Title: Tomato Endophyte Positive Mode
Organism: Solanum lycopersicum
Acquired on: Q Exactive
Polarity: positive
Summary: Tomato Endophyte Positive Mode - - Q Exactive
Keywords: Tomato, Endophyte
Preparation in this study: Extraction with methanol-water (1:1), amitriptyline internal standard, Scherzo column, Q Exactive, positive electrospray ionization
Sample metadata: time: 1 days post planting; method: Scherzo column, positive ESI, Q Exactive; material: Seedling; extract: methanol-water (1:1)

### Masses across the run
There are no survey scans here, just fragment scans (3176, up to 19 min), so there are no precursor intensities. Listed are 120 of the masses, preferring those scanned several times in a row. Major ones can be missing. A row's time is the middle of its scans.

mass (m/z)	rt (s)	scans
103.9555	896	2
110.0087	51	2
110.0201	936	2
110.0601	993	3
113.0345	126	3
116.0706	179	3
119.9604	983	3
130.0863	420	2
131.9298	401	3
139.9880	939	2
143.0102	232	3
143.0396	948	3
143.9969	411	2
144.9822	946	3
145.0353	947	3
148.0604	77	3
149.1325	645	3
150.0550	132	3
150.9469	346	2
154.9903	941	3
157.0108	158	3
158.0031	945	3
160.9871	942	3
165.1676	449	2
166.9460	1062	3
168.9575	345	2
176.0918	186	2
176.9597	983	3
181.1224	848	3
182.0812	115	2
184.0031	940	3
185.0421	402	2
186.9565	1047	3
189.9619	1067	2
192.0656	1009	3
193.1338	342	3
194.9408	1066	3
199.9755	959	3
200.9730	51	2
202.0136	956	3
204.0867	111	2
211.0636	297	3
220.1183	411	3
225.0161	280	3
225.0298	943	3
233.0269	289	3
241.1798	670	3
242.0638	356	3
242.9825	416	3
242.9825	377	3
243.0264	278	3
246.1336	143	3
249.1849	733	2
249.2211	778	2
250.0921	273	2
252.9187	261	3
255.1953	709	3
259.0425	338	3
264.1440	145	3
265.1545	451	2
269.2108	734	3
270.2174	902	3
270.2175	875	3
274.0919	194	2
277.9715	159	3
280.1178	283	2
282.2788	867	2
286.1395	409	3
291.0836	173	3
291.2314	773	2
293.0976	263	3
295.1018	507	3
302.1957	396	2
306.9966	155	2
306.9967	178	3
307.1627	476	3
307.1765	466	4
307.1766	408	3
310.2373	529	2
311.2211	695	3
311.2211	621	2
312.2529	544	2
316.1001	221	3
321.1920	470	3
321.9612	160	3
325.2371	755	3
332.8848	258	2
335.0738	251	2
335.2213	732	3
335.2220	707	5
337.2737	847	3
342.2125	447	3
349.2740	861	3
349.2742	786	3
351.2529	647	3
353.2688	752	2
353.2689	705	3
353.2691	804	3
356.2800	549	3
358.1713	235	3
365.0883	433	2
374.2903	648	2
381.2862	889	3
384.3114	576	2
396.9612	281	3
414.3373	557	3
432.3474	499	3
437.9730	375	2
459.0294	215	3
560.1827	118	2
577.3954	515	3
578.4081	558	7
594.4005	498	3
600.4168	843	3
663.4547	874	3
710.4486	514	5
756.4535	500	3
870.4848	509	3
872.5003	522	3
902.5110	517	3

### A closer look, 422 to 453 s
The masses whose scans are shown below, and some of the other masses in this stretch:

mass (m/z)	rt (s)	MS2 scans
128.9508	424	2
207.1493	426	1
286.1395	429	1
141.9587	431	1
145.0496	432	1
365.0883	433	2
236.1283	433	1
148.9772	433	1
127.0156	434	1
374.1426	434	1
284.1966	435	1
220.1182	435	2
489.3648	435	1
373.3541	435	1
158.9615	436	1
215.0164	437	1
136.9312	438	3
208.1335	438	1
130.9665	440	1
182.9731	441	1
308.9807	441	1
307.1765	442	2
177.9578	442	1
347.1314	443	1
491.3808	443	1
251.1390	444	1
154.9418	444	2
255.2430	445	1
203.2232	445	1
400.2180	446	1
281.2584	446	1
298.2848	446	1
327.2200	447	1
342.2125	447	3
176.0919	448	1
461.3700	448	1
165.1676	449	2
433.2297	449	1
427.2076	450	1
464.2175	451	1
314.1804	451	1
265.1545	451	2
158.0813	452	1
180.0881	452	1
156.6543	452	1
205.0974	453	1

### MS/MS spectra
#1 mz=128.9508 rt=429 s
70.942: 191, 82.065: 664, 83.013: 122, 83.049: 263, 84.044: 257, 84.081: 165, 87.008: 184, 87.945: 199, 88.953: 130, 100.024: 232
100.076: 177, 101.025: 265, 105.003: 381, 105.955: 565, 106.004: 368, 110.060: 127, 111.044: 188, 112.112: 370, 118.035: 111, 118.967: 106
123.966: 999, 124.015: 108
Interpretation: No confident formula. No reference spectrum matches.

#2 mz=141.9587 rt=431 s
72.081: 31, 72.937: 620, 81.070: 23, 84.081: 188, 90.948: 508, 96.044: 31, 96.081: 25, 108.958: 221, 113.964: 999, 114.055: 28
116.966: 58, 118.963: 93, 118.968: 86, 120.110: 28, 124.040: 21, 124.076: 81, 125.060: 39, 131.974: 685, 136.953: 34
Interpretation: Reads as inorganic or metal-containing ion.

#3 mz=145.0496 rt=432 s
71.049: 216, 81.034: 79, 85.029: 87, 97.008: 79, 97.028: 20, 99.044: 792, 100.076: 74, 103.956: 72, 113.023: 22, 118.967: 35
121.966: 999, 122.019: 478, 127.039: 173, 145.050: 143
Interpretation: The ion is C6H9O4+. A better scan would help confirm this. Much of the strong signal is not assigned to this ion.

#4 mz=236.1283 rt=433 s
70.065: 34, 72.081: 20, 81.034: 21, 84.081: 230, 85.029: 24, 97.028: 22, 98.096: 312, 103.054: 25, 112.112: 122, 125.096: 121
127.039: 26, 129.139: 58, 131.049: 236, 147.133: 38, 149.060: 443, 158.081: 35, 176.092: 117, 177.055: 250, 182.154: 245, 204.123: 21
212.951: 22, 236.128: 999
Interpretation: Best ion formula, uncertain: C13H18NO3+.
Annotated peaks: 70.065 = C4H8N+; 72.081 = C4H10N+; 81.034 = C5H5O+; 84.081 = C5H10N+; 85.029 = C4H5O2+; 97.028 = C5H5O2+; 98.096 = C6H12N+; 103.054 = C8H7+; 112.112 = C7H14N+; 125.096 = C8H13O+; 127.039 = C6H7O3+; 131.049 = C9H7O+; 149.060 = C9H9O2+ loss of C4H9NO; 158.081 = C7H12NO3+ loss of C6H6; 177.055 = C10H9O3+ loss of C3H9N; 236.128 = precursor

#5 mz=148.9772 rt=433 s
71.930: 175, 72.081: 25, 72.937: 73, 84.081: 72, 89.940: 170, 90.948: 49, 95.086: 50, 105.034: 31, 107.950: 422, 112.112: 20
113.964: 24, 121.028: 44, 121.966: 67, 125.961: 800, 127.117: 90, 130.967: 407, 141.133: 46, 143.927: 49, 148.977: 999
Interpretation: Probably not a sample metabolite as such: iron adduct ion, FeC2H7NO3+.

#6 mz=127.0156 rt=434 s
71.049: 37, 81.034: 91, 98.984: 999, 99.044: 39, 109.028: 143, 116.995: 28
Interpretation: [M+H]+ of C2H7O4P; best candidate, uncertain: Ethyl dihydrogen phosphate, CCOP(=O)(O)O. Class: Organic phosphoric acids and derivatives.
Structure candidates for C2H7O4P [M+H]+, most likely first: Ethyl dihydrogen phosphate, CCOP(=O)(O)O: 57%; not listed: 43%
Annotated peaks: 98.984 = H4O4P+ loss of C2H4

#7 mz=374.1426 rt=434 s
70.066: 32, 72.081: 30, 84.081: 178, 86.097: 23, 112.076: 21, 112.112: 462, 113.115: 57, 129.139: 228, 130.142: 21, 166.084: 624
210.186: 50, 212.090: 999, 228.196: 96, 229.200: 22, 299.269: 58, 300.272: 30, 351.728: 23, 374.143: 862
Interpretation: Best ion formula, uncertain: C14H25NNaO9+.
Annotated peaks: 84.081 = C5H10N+; 112.112 = C7H14N+; 166.084 = C7H13NNaO2+; 212.090 = C8H15NNaO4+; 374.143 = precursor

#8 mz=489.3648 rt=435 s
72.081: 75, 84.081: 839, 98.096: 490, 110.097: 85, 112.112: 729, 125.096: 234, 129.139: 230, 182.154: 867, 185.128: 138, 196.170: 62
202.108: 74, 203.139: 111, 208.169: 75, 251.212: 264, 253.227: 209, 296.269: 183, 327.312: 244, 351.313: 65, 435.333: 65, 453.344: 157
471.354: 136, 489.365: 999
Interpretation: C24H49N4O6+; most likely C24H48N4O6 as [M+H]+. No structure assigned.
Annotated peaks: 72.081 = C4H10N+; 84.081 = C5H10N+; 98.096 = C6H12N+; 110.097 = C7H12N+; 112.112 = C7H14N+; 125.096 = C8H13O+; 129.139 = C7H17N2+; 182.154 = C11H20NO+; 185.128 = C9H17N2O2+; 196.170 = C12H22NO+; 202.108 = C9H16NO4+; 203.139 = C9H19N2O3+; 208.169 = C13H22NO+; 251.212 = C15H27N2O+; 253.227 = C15H29N2O+; 296.269 = C17H34N3O+; 327.312 = C18H39N4O+; 351.313 = C20H39N4O+; 435.333 = C24H43N4O3+ loss of 3 H2O; 453.344 = C24H45N4O4+ loss of 2 H2O; 471.354 = C24H47N4O5+ loss of H2O; 489.365 = precursor

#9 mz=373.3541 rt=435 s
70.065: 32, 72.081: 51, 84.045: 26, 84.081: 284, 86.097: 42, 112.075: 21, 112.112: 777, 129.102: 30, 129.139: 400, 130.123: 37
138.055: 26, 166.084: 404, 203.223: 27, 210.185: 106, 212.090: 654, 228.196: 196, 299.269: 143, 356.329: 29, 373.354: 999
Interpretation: C20H45N4O2+; most likely C20H44N4O2 as [M+H]+. No structure assigned. Class: Fatty Acyls.
Structure candidates for C20H44N4O2 [M+H]+, most likely first: CCCCCC(O)CCCC(=O)NCCCNCCCCNCCCN (in silico): 9%; CCCCCCC(O)CCC(=O)NCCCNCCCCNCCCN (in silico): 6%; not listed: 85%
Annotated peaks: 70.065 = C4H8N+; 72.081 = C4H10N+; 84.081 = C5H10N+; 86.097 = C5H12N+; 112.112 = C7H14N+; 129.139 = C7H17N2+; 130.123 = C7H16NO+; 228.196 = C13H26NO2+; 299.269 = C17H35N2O2+ loss of C3H10N2; 373.354 = precursor

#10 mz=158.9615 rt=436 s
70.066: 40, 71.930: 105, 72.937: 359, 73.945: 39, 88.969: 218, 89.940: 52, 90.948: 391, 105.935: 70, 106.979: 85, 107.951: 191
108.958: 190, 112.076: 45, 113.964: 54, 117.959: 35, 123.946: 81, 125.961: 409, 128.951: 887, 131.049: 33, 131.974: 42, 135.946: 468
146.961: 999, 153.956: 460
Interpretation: Reads as salt cluster ion.

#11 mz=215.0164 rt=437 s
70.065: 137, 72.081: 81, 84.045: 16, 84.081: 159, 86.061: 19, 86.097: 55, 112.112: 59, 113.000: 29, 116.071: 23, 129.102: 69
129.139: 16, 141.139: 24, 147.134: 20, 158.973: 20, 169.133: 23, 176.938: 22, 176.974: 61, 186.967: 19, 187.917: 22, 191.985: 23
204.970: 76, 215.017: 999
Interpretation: Reads as inorganic or metal-containing ion. A better scan would help confirm this.

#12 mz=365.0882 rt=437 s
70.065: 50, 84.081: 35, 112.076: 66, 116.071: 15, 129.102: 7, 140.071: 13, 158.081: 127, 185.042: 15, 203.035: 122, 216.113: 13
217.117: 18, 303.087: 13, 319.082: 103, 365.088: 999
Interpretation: Losses from the precursor: CH2O2 to 319.082, C6H10O5 to 203.035. Fragments with one fitting formula: 158.081 C7H12NO3+, 140.071 C7H10NO2+, 129.102 C6H13N2O+, 116.071 C5H10NO2+, 112.076 C6H10NO+, 84.081 C5H10N+, 70.065 C4H8N+. Often a marker: 84.081 (lysine or pipecolate immonium), 70.065 (proline immonium); isomers are possible. No confident formula. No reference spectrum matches.

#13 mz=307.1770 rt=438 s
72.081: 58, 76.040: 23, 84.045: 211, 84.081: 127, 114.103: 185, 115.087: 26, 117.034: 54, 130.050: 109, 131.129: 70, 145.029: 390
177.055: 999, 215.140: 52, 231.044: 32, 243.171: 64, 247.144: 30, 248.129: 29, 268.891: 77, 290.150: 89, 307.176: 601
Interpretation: Likely Feruloyl agmatine, COc1cc(C=CC(=O)NCCCCNC(=N)N)ccc1O (C15H22N4O3, [M+H]+). Class: Cinnamic acids and derivatives.
Structure candidates for C15H22N4O3 [M+H]+, most likely first: Feruloyl agmatine, COc1cc(C=CC(=O)NCCCCNC(=N)N)ccc1O: 76%; not listed: 24%
Annotated peaks: 72.081 = C4H10N+; 84.045 = C4H6NO+; 84.081 = C5H10N+; 114.103 = C5H12N3+ from *CCCCNC(=N)N; 117.034 = C8H5O+; 130.050 = C5H8NO3+; 131.129 = C5H15N4+ from *NCCCCNC(=N)N; 145.029 = C9H5O2+; 177.055 = C10H9O3+ feruloyl acylium; 215.140 = C10H19N2O3+ loss of C5H4N2; 290.150 = C15H20N3O3+ loss of NH3; 307.176 = precursor

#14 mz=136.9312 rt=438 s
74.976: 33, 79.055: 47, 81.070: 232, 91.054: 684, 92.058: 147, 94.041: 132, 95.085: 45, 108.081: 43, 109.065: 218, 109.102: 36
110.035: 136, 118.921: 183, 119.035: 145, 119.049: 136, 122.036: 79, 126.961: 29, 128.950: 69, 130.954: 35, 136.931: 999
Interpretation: Losses from the precursor: H2O to 118.921. No confident formula. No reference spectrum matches.

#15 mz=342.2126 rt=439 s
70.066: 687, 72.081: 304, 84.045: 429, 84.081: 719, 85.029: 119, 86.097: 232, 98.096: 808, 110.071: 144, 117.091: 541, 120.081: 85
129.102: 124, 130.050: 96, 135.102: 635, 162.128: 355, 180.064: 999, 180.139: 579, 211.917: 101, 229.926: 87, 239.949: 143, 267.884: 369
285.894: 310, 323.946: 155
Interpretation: Fragments with one fitting formula: 135.102 C6H15O3+, 130.050 C5H8NO3+, 129.102 C6H13N2O+, 120.081 C8H10N+, 117.091 C6H13O2+, 110.071 C5H8N3+, 98.096 C6H12N+, 86.097 C5H12N+, 85.029 C4H5O2+, 84.081 C5H10N+, 84.045 C4H6NO+, 72.081 C4H10N+, 70.066 C4H8N+. Often a marker: 86.097 (leucine or isoleucine immonium), 84.081 (lysine or pipecolate immonium), 84.045 (glutamate or glutamine fragment); isomers are possible. No confident formula. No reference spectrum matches.

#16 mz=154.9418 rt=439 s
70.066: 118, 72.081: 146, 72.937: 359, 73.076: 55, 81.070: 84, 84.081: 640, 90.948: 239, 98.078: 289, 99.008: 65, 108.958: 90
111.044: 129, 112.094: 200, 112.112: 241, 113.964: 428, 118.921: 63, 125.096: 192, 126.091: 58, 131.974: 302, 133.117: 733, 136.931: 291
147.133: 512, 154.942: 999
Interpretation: Losses from the precursor: H2O to 136.931. No confident formula. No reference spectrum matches.

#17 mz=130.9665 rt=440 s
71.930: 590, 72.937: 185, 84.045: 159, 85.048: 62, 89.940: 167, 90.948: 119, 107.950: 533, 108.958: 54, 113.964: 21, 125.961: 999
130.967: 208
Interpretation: Reads as inorganic or metal-containing ion.

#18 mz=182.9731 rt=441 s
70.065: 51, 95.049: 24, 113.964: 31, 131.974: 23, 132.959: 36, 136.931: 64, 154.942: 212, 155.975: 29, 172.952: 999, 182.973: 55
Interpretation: Reads as inorganic or metal-containing ion.

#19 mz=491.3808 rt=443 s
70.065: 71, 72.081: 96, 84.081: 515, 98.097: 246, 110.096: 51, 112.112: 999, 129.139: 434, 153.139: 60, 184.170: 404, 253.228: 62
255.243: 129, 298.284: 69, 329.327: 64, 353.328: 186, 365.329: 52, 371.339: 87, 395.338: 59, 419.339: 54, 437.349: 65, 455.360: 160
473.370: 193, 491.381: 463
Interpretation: C24H51N4O6+; most likely C24H50N4O6 as [M+H]+. No structure assigned.
Annotated peaks: 70.065 = C4H8N+; 72.081 = C4H10N+; 84.081 = C5H10N+; 98.097 = C6H12N+; 110.096 = C7H12N+; 112.112 = C7H14N+; 129.139 = C7H17N2+; 153.139 = C9H17N2+; 184.170 = C11H22NO+; 253.228 = C15H29N2O+; 255.243 = C15H31N2O+; 298.284 = C17H36N3O+; 329.327 = C18H41N4O+; 353.328 = C20H41N4O+; 365.329 = C21H41N4O+; 371.339 = C20H43N4O2+; 395.338 = C22H43N4O2+; 437.349 = C24H45N4O3+ loss of 3 H2O; 455.360 = C24H47N4O4+ loss of 2 H2O; 473.370 = C24H49N4O5+ loss of H2O; 491.381 = precursor

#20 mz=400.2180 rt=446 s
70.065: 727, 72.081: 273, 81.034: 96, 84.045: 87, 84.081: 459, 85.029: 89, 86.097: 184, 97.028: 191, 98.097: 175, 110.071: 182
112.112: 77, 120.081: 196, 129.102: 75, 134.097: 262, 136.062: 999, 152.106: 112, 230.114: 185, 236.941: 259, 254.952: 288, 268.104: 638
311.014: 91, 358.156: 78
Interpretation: Fragments with one fitting formula: 136.062 C5H6N5+, 134.097 C9H12N+, 120.081 C8H10N+, 112.112 C7H14N+, 110.071 C5H8N3+, 98.097 C6H12N+, 97.028 C5H5O2+, 86.097 C5H12N+, 85.029 C4H5O2+, 84.081 C5H10N+, 84.045 C4H6NO+, 81.034 C5H5O+, 72.081 C4H10N+, 70.065 C4H8N+. Often a marker: 136.062 (protonated adenine), 120.081 (phenylalanine immonium), 110.071 (histidine immonium); isomers are possible. No confident formula. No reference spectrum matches.

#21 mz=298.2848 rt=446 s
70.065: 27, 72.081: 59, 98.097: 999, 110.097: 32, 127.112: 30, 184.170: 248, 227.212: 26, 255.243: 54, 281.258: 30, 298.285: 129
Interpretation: C17H36N3O+ fits the precursor's mass; [M+H]+ of C17H35N3O. Structure not assigned.
Annotated peaks: 72.081 = C4H10N+; 98.097 = C6H12N+; 184.170 = C11H22NO+; 255.243 = C15H31N2O+ loss of C2H5N; 298.285 = precursor

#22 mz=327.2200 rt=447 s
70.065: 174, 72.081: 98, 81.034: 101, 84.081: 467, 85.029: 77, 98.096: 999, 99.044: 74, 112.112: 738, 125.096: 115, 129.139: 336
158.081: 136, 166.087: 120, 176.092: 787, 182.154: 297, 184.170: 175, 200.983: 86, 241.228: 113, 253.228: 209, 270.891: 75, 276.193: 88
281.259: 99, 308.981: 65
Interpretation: Fragments with one fitting formula: 129.139 C7H17N2+, 125.096 C8H13O+, 112.112 C7H14N+, 99.044 C5H7O2+, 98.096 C6H12N+, 85.029 C4H5O2+, 84.081 C5H10N+, 81.034 C5H5O+, 72.081 C4H10N+, 70.065 C4H8N+. Often a marker: 84.081 (lysine or pipecolate immonium), 70.065 (proline immonium); isomers are possible. No confident formula. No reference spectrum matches.

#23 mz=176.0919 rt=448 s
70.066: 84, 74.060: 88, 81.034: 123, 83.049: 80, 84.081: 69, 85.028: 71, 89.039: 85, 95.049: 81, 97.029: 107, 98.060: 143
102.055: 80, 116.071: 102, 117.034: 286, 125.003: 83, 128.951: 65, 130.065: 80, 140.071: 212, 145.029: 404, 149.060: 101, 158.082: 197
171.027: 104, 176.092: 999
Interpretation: Best ion formula, uncertain: C7H14NO4+.
Structure candidates, most likely first: Calistegin B2, OC1C2CCC(O)(N2)C(O)C1O as [M+H]+: 25%; beta-Homomannojirimycin, OCC1NC(CO)C(O)C(O)C1O as [M+H-H2O]+: 5%; Valiolamine, NC1CC(O)(CO)C(O)C(O)C1O as [M+H-H2O]+: 4%; 2-[(2S,4S,5S)-5-amino-4-hydroxyoxan-2-yl]acetic acid, NC1COC(CC(=O)O)CC1O as [M+H]+: 4%; Valienamine, NC1C=C(CO)C(O)C(O)C1O as [M+H]+: 4%; not listed: 58%
Annotated peaks: 70.066 = C4H8N+; 74.060 = C3H8NO+; 81.034 = C5H5O+; 83.049 = C5H7O+ loss of C2H7NO3; 84.081 = C5H10N+ loss of C2H4O4; 85.028 = C4H5O2+ loss of C3H9NO2; 95.049 = C6H7O+; 97.029 = C5H5O2+; 98.060 = C5H8NO+ loss of C2H6O3; 102.055 = C4H8NO2+ loss of C3H6O2; 116.071 = C5H10NO2+ loss of C2H4O2; 140.071 = C7H10NO2+ loss of 2 H2O; 158.082 = C7H12NO3+ loss of H2O; 176.092 = precursor

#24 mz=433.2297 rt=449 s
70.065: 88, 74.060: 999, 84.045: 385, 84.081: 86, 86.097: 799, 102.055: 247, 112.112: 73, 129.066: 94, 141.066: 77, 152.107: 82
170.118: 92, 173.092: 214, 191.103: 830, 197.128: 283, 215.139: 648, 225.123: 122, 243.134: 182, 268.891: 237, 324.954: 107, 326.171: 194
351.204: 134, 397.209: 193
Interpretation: C18H33N4O8+; most likely C18H32N4O8 as [M+H]+. No structure assigned.
Annotated peaks: 70.065 = C4H8N+; 74.060 = C3H8NO+; 84.045 = C4H6NO+; 84.081 = C5H10N+; 86.097 = C5H12N+; 102.055 = C4H8NO2+; 112.112 = C7H14N+; 129.066 = C5H9N2O2+; 141.066 = C6H9N2O2+; 152.107 = C9H14NO+; 170.118 = C9H16NO2+; 173.092 = C7H13N2O3+; 191.103 = C7H15N2O4+; 197.128 = C10H17N2O2+; 215.139 = C10H19N2O3+; 225.123 = C11H17N2O3+; 243.134 = C11H19N2O4+; 326.171 = C15H24N3O5+; 351.204 = C17H27N4O4+; 397.209 = C18H29N4O6+ loss of 2 H2O

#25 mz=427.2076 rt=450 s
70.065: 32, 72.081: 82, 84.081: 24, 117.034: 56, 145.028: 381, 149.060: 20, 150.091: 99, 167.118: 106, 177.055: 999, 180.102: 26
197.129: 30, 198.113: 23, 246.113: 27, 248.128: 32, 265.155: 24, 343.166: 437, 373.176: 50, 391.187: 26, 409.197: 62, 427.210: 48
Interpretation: C20H31N2O8+; most likely C20H30N2O8 as [M+H]+. No structure assigned.
Structure candidates for C20H30N2O8 [M+H]+, most likely first: COc1cc(C=CC(=O)NCCCCNCC(=O)C(O)C(O)C(O)CO)ccc1O (in silico): 22%; not listed: 78%
Annotated peaks: 72.081 = C4H10N+; 117.034 = C8H5O+; 145.028 = C9H5O2+; 150.091 = C9H12NO+; 167.118 = C9H15N2O+; 177.055 = C10H9O3+; 343.166 = C19H23N2O4+; 373.176 = C20H25N2O5+ loss of 3 H2O; 409.197 = C20H29N2O7+ loss of H2O; 427.210 = precursor

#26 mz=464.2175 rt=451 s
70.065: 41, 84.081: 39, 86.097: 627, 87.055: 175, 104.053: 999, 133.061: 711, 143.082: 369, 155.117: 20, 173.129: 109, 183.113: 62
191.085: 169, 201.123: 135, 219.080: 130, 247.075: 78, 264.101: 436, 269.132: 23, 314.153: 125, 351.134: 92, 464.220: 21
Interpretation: C18H34N5O7S+; most likely C18H33N5O7S as [M+H]+. No structure assigned. Class: Polypeptides.
Structure candidates for C18H33N5O7S [M+H]+, most likely first: CCC(C)C(N)C(=O)NC(CO)C(=O)NC(CCSC)C(=O)NC(CC(N)=O)C(=O)O (in silico): 13%; not listed: 87%
Annotated peaks: 70.065 = C4H8N+; 86.097 = C5H12N+; 87.055 = C3H7N2O+; 104.053 = C4H10NS+; 133.061 = C4H9N2O3+; 143.082 = C6H11N2O2+; 173.129 = C8H17N2O2+; 183.113 = C9H15N2O2+; 201.123 = C9H17N2O3+; 264.101 = C9H18N3O4S+; 314.153 = C14H24N3O3S+; 351.134 = C12H23N4O6S+; 464.220 = precursor

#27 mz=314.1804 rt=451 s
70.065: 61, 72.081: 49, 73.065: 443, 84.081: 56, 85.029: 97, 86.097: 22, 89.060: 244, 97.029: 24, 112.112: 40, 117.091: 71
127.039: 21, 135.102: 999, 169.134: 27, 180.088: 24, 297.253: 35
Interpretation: C12H28NO8+; most likely C12H24O8 as [M+NH4]+. No structure assigned. Class: Organooxygen compounds.
Structure candidates for C12H24O8 [M+NH4]+, most likely first: CCOCCOCCOC1OC(CO)C(O)C(O)C1O (in silico): 18%; not listed: 82%
Annotated peaks: 73.065 = C4H9O+; 85.029 = C4H5O2+; 89.060 = C4H9O2+; 117.091 = C6H13O2+; 135.102 = C6H15O3+

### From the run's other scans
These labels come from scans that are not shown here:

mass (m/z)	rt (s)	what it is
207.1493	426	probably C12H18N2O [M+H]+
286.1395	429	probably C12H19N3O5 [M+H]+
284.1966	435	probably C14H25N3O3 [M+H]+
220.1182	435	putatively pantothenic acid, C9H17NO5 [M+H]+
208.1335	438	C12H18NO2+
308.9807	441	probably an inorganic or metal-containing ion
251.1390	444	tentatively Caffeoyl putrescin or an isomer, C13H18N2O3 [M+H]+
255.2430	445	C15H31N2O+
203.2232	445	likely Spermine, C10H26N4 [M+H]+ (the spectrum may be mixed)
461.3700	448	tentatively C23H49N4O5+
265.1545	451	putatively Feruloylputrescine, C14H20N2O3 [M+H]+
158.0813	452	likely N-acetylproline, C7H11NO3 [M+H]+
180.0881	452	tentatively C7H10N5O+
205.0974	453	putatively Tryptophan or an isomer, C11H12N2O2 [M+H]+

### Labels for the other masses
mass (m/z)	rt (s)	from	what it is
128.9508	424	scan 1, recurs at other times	unknown (perhaps background, or a peak's tail)
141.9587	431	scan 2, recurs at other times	probably an inorganic or metal-containing ion (perhaps background, or a peak's tail)
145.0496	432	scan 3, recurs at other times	probably C6H9O4+ (the spectrum may be mixed) (perhaps background, or a peak's tail)
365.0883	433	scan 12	unknown
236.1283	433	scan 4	tentatively C13H18NO3+
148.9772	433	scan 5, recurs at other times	probably an iron adduct ion (perhaps background, or a peak's tail)
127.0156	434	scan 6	tentatively Ethyl dihydrogen phosphate, C2H7O4P [M+H]+
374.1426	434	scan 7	tentatively C14H25NNaO9+
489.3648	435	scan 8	probably C24H48N4O6 [M+H]+
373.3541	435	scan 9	probably C20H44N4O2 [M+H]+
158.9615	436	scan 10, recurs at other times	probably a salt cluster ion (perhaps background, or a peak's tail)
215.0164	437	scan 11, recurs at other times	probably an inorganic or metal-containing ion (perhaps background, or a peak's tail)
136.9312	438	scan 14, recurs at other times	unknown (perhaps background, or a peak's tail)
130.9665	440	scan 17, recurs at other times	probably an inorganic or metal-containing ion (perhaps background, or a peak's tail)
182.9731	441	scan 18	probably an inorganic or metal-containing ion
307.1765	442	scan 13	likely Feruloyl agmatine, C15H22N4O3 [M+H]+
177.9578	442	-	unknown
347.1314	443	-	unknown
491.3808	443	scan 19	probably C24H50N4O6 [M+H]+
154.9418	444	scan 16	unknown
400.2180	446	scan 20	unknown
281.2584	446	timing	probably [M+H-NH3]+ of the molecule that gives 298.2848 (C17H35N3O)
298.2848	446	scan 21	probably C17H35N3O [M+H]+
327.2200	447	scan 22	unknown
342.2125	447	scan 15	unknown
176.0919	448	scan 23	tentatively C7H14NO4+
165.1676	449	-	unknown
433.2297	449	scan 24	probably C18H32N4O8 [M+H]+
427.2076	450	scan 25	probably C20H30N2O8 [M+H]+
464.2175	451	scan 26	probably C18H33N5O7S [M+H]+
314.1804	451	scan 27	probably C12H24O8 [M+NH4]+
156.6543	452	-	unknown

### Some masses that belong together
- At 446 s, 2 masses probably come from one molecule, C17H35N3O: 298.2848 [M+H]+ and 281.2584 [M+H-NH3]+.